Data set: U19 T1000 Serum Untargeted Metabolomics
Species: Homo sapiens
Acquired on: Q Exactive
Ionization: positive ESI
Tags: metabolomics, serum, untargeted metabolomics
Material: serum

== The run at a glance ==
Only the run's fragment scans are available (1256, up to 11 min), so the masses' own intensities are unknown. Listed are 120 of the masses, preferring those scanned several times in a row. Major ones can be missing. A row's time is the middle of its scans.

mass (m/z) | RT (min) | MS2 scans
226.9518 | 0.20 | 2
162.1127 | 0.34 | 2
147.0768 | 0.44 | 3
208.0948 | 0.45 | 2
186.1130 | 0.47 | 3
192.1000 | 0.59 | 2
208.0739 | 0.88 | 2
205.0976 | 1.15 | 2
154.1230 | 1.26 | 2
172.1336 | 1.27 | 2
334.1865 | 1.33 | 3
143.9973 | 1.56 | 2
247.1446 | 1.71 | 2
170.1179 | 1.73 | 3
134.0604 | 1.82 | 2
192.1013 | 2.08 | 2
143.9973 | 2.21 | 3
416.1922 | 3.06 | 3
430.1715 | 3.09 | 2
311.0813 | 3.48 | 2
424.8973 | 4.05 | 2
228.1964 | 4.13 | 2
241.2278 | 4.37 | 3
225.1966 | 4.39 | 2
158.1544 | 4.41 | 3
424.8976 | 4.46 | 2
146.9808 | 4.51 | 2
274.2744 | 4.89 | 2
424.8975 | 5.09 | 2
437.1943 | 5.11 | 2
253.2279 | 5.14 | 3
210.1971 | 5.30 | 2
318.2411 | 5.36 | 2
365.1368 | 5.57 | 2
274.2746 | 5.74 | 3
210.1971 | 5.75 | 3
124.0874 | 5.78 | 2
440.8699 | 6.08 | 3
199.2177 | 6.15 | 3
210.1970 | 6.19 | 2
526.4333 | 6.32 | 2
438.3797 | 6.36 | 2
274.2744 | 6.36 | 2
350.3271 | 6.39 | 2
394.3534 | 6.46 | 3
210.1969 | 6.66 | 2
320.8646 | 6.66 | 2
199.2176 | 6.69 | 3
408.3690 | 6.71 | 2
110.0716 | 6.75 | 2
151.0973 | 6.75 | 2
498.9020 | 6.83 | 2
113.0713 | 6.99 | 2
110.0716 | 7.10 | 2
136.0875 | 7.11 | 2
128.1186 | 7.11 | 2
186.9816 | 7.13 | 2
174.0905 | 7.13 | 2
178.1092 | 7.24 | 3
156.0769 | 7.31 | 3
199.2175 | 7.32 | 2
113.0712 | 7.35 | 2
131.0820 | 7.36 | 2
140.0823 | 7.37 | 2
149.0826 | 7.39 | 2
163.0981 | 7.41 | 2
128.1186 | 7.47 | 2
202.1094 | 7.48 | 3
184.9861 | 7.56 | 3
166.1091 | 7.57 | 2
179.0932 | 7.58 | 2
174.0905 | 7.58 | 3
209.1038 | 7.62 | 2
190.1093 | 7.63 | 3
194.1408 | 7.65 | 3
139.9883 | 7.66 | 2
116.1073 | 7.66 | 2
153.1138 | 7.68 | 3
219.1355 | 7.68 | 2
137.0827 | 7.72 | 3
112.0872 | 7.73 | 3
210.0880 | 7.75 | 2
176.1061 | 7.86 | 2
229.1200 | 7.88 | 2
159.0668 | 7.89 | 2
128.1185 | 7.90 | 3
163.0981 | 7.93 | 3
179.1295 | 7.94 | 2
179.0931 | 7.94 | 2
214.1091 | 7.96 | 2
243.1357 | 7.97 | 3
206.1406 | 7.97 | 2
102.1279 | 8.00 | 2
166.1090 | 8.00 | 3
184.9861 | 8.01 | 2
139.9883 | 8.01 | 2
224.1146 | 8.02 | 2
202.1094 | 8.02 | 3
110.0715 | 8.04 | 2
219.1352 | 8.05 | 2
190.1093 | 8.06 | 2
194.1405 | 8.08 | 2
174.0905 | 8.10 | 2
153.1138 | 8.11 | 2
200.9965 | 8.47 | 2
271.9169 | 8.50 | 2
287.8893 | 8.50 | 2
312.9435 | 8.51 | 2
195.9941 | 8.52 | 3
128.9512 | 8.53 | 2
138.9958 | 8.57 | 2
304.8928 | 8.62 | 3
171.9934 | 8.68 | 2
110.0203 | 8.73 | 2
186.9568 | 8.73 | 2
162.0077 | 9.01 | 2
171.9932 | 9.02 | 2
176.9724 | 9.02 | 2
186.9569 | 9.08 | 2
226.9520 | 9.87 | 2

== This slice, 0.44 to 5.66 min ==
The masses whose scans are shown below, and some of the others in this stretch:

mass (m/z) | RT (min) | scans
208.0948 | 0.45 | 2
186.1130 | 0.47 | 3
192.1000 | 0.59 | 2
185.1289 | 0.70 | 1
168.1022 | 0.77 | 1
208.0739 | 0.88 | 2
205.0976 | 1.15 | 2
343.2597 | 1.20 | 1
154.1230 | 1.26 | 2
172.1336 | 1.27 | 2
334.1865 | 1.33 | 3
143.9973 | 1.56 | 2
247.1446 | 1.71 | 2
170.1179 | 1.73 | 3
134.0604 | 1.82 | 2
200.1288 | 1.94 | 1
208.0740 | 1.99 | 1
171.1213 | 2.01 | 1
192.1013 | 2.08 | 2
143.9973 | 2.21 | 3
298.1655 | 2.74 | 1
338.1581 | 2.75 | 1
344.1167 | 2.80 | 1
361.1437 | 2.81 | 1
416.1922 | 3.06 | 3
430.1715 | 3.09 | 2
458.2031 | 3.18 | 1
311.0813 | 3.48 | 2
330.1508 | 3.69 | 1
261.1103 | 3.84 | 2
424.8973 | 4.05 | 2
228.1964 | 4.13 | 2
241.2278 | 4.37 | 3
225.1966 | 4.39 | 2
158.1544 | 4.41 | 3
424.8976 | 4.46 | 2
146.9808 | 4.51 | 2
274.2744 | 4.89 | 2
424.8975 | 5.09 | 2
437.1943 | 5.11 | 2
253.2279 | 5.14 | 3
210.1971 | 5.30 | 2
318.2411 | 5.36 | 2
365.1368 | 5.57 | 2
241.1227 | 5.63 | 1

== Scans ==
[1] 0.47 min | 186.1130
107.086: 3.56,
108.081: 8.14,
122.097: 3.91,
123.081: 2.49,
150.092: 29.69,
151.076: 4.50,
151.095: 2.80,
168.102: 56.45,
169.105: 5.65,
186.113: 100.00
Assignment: Level 3: related to the [M+H]+ ion of swainsonine, OC1CN2CCCC(O)C2C1O, with +C (+12.0000 Da). Ion C9H16NO3+, neutral C9H15NO3. The scaffold is a hypothesis.
Fragment ions: 108.081 C7H10N+; 122.097 C8H12N+; 150.092 C9H12NO+; 168.102 C9H14NO2+; 186.113 C9H16NO3+ (precursor)

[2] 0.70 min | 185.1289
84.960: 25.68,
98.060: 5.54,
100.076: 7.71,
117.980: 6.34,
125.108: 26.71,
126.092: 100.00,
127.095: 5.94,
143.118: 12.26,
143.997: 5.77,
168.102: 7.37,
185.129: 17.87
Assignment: [M+H]+ of C9H16N2O2; best candidate, uncertain: N-[3-(2-oxopyrrolidin-1-yl)propyl]acetamide, CC(=O)NCCCN1CCCC1=O.
Ranked candidates for C9H16N2O2 [M+H]+: N-[3-(2-oxopyrrolidin-1-yl)propyl]acetamide, CC(=O)NCCCN1CCCC1=O (0.51); none of these (0.49)
Fragment ions: 98.060 C5H8NO+; 100.076 C5H10NO+; 125.108 C7H13N2+; 126.092 C7H12NO+; 143.118 C7H15N2O+; 168.102 C9H14NO2+; 185.129 C9H17N2O2+ (precursor)

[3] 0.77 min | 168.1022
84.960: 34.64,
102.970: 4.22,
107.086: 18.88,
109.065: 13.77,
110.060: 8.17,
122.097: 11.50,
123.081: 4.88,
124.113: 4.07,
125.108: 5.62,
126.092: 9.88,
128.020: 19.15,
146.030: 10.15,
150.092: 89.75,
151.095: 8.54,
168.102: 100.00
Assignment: Comes out with scan 2, and the two masses fit one molecule, C9H16N2O2, as [M+H]+ there and [M+H-NH3]+ here. The ion is then C9H14NO2+.
Fragment ions: 107.086 C8H11+; 109.065 C7H9O+; 110.060 C6H8NO+; 122.097 C8H12N+; 123.081 C8H11O+; 124.113 C8H14N+; 126.092 C7H12NO+; 150.092 C9H12NO+; 168.102 C9H14NO2+ (precursor)

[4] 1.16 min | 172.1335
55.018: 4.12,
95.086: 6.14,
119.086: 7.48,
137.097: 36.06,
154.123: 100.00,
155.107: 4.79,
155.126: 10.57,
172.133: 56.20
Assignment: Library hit: gabapentin; C9H17NO2; [M+H]+; OC(=O)CC1(CN)CCCCC1.
Fragment ions: 55.018 C3H3O+; 95.086 C7H11+; 119.086 C9H11+; 137.097 C9H13O+; 154.123 C9H16NO+; 155.107 C9H15O2+; 172.133 C9H18NO2+ (precursor)

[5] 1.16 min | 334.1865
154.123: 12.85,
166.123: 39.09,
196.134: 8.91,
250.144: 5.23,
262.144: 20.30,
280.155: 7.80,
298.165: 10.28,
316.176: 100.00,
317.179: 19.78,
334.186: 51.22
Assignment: Likely formula C15H27NO7 ([M+H]+, ion C15H28NO7+).
Fragment ions: 154.123 C9H16NO+; 166.123 C10H16NO+; 196.134 C11H18NO2+; 250.144 C14H20NO3+; 262.144 C15H20NO3+; 280.155 C15H22NO4+; 298.165 C15H24NO5+; 316.176 C15H26NO6+; 334.186 C15H28NO7+ (precursor)

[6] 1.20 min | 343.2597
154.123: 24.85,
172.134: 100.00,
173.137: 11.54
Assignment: Elutes with scan 4, and the two masses fit one molecule, C9H17NO2, as [M+H]+ there and [2M+H]+ here. That would make the ion C18H35N2O4+.
Fragment ions: 154.123 C9H16NO+; 172.134 C9H18NO2+

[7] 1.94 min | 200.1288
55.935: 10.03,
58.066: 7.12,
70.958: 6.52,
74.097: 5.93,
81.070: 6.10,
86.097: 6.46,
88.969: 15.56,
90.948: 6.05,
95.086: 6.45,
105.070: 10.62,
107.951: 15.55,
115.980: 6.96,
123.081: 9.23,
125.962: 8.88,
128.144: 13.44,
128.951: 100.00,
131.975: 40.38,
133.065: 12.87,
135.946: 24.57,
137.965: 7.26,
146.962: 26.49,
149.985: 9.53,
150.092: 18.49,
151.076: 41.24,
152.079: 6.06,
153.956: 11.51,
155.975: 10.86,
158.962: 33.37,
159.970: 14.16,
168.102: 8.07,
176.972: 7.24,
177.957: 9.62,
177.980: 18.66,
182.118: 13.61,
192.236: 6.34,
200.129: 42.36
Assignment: Best ion formula, uncertain: C10H18NO3+. Another ion of the same compound would help confirm this. Much of the strong signal is not assigned to this ion.

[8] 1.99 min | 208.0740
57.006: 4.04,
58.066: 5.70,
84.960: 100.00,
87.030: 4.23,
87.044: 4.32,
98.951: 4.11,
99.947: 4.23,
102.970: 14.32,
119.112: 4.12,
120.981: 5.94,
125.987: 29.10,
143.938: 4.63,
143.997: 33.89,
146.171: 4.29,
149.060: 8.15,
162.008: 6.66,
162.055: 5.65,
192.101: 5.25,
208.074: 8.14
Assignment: Best ion formula, uncertain: C9H15KNO2+. Another ion of the same compound would help confirm this. Much of the strong signal is not assigned to this ion.

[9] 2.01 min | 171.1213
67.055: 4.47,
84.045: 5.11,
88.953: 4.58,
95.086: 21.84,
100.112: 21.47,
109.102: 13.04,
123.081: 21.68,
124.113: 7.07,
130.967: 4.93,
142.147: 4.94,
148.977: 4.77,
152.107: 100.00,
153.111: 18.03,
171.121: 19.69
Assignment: Best ion formula, uncertain: C9H16NO2+. The selected precursor is its M+1 isotope peak.

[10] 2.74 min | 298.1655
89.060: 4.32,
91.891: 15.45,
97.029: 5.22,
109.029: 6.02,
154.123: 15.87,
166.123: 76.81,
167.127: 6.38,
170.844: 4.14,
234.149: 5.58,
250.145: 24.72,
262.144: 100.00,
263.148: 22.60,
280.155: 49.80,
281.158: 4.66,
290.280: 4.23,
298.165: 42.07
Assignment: The ion is C15H24NO5+.
Fragment ions: 89.060 C4H9O2+; 97.029 C5H5O2+; 109.029 C6H5O2+; 154.123 C9H16NO+; 166.123 C10H16NO+; 234.149 C14H20NO2+; 250.145 C14H20NO3+; 262.144 C15H20NO3+; 280.155 C15H22NO4+; 298.165 C15H24NO5+ (precursor)

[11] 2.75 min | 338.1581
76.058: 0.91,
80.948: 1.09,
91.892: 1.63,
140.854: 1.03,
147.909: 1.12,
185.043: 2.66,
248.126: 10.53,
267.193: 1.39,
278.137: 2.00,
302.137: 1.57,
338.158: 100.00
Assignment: Likely formula C15H25NO6 ([M+Na]+, ion C15H25NNaO6+).
Fragment ions: 185.043 C6H10NaO5+; 248.126 C12H19NNaO3+; 278.137 C13H21NNaO4+; 338.158 C15H25NNaO6+ (precursor)

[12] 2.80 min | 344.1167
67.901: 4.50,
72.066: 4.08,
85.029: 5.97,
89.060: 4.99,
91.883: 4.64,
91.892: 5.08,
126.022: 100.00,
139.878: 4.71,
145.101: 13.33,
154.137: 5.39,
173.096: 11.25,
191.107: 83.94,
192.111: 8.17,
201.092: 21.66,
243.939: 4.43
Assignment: Likely formula C15H21NO6S ([M+H]+, ion C15H22NO6S+).
Fragment ions: 85.029 C4H5O2+; 89.060 C4H9O2+; 126.022 C2H8NO3S+; 145.101 C11H13+; 173.096 C12H13O+; 191.107 C12H15O2+; 201.092 C13H13O2+

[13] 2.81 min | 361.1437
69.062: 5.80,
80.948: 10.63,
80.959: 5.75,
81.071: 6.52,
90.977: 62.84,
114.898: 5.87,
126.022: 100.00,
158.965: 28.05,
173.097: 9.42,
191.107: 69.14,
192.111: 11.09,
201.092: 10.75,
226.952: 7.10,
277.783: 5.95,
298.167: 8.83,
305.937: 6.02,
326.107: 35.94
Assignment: Appears at about the same time as scan 12, and the two masses fit one molecule, C15H21NO6S, as [M+H]+ there and [M+NH4]+ here. So this ion is probably C15H25N2O6S+.
Fragment ions: 81.071 C6H9+; 126.022 C2H8NO3S+; 173.097 C12H13O+; 191.107 C12H15O2+; 201.092 C13H13O2+; 326.107 C15H20NO5S+

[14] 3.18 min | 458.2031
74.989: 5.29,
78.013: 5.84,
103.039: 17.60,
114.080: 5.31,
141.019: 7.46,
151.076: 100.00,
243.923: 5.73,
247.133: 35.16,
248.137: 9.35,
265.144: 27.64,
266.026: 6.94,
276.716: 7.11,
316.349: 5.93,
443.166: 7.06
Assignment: Likely formula C21H28O10 ([M+NH4]+, ion C21H32NO10+). Likely class: Organooxygen compounds.
Ranked candidates for C21H28O10 [M+NH4]+: gamma-CEHC glucuronide, Cc1c(OC2OC(C(=O)O)C(O)C(O)C2O)cc2c(c1C)OC(C)(CCC(=O)O)CC2 (0.45); none of these (0.55)
Fragment ions: 103.039 C4H7O3+; 141.019 C6H5O4+; 151.076 C9H11O2+; 247.133 C15H19O3+; 265.144 C15H21O4+

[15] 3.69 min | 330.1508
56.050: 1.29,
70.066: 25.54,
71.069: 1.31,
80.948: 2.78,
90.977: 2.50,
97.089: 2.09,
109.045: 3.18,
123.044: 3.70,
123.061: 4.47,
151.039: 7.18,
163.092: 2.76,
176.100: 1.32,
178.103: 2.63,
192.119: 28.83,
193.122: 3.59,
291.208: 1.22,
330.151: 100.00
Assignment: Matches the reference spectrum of Paroxetine. Formula C19H20FNO3, ion [M+H]+, structure Fc1ccc(C2CCNCC2COc2ccc3c(c2)OCO3)cc1. Compound class: Organoheterocyclic compounds > Piperidines.
Fragment ions: 56.050 C3H6N+; 70.066 C4H8N+; 109.045 C7H6F+ fluorobenzyl; 123.044 C7H7O2+; 123.061 C8H8F+; 151.039 C8H7O3+; 163.092 C11H12F+; 178.103 C11H13FN+; 192.119 C12H15FN+; 330.151 C19H21FNO3+ (precursor)

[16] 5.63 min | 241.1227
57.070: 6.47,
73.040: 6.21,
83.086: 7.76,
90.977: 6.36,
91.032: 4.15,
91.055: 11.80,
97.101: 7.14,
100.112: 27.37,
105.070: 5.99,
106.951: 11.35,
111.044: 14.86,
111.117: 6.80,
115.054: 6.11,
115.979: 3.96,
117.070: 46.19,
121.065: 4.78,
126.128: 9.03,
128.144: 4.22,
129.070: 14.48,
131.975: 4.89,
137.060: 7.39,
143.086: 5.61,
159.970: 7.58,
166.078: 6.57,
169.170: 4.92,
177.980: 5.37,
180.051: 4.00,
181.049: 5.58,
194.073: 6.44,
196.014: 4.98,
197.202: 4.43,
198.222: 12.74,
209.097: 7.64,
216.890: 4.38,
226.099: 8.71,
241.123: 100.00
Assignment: The ion is C16H17O2+.
Fragment ions: 57.070 C4H9+; 83.086 C6H11+; 91.055 C7H7+; 105.070 C8H9+; 111.044 C6H7O2+; 115.054 C9H7+; 117.070 C9H9+; 121.065 C8H9O+; 129.070 C10H9+; 137.060 C8H9O2+; 143.086 C11H11+; 166.078 C13H10+•; 194.073 C14H10O+•; 209.097 C15H13O+; 226.099 C15H14O2+•; 241.123 C16H17O2+ (precursor)

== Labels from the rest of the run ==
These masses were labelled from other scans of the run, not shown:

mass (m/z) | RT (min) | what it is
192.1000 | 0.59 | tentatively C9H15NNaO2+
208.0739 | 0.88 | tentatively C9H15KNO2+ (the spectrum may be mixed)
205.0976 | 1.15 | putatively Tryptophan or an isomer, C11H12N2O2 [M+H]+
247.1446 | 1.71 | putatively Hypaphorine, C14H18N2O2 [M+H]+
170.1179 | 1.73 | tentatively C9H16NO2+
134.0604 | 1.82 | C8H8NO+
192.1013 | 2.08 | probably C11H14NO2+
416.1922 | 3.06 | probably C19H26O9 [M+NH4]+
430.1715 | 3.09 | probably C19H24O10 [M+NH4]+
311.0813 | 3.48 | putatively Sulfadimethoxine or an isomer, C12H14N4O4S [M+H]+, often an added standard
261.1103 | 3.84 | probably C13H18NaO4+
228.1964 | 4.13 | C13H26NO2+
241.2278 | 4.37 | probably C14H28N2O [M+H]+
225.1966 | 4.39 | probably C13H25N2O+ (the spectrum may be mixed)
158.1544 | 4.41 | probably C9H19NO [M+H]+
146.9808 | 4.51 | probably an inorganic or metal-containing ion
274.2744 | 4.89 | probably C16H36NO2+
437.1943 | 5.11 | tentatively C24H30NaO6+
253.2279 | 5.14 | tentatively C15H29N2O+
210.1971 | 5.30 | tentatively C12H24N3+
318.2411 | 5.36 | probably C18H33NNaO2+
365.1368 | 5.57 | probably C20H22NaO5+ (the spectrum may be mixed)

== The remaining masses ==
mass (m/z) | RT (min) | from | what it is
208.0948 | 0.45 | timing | probably [M+Na]+ of the molecule that gives 186.1130 (C9H15NO3)
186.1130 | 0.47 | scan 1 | probably C9H15NO3 [M+H]+
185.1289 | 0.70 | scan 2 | tentatively N-[3-(2-oxopyrrolidin-1-yl)propyl]acetamide, C9H16N2O2 [M+H]+
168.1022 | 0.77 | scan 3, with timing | probably [M+H-NH3]+ of the molecule that gives 185.1289 (tentatively N-[3-(2-oxopyrrolidin-1-yl)propyl]acetamide)
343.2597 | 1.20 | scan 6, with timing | probably [2M+H]+ of the molecule that gives 172.1336 (putatively gabapentin)
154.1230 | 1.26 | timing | probably [M+H-H2O]+ of the molecule that gives 172.1336 (putatively gabapentin)
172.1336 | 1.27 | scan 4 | putatively gabapentin, C9H17NO2 [M+H]+
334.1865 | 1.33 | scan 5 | probably C15H27NO7 [M+H]+
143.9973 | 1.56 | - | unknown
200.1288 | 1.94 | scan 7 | tentatively C10H18NO3+ (the spectrum may be mixed)
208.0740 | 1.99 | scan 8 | tentatively C9H15KNO2+ (the spectrum may be mixed)
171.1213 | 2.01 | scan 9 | perhaps an isotope peak of C9H16NO2+
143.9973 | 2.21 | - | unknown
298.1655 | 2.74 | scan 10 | C15H24NO5+
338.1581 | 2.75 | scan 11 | probably C15H25NO6 [M+Na]+
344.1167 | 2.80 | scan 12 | probably C15H21NO6S [M+H]+
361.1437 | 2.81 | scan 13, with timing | probably [M+NH4]+ of the molecule that gives 344.1167 (C15H21NO6S)
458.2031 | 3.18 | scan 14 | probably C21H28O10 [M+NH4]+
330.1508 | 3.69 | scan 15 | putatively Paroxetine, C19H20FNO3 [M+H]+
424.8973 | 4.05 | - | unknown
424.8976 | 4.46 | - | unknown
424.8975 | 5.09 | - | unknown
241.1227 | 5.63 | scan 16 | C16H17O2+

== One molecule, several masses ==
- At 0.47 min, 2 masses probably come from one molecule, C9H15NO3: 186.1130 [M+H]+ and 208.0948 [M+Na]+.
- At 0.70 min, 2 masses probably come from one molecule, tentatively N-[3-(2-oxopyrrolidin-1-yl)propyl]acetamide (C9H16N2O2): 185.1289 [M+H]+ and 168.1022 [M+H-NH3]+.
- At 1.27 min, 3 masses probably come from one molecule, putatively gabapentin (C9H17NO2): 172.1336 [M+H]+, 154.1230 [M+H-H2O]+ and 343.2597 [2M+H]+.
- At 2.80 min, 2 masses probably come from one molecule, C15H21NO6S: 344.1167 [M+H]+ and 361.1437 [M+NH4]+.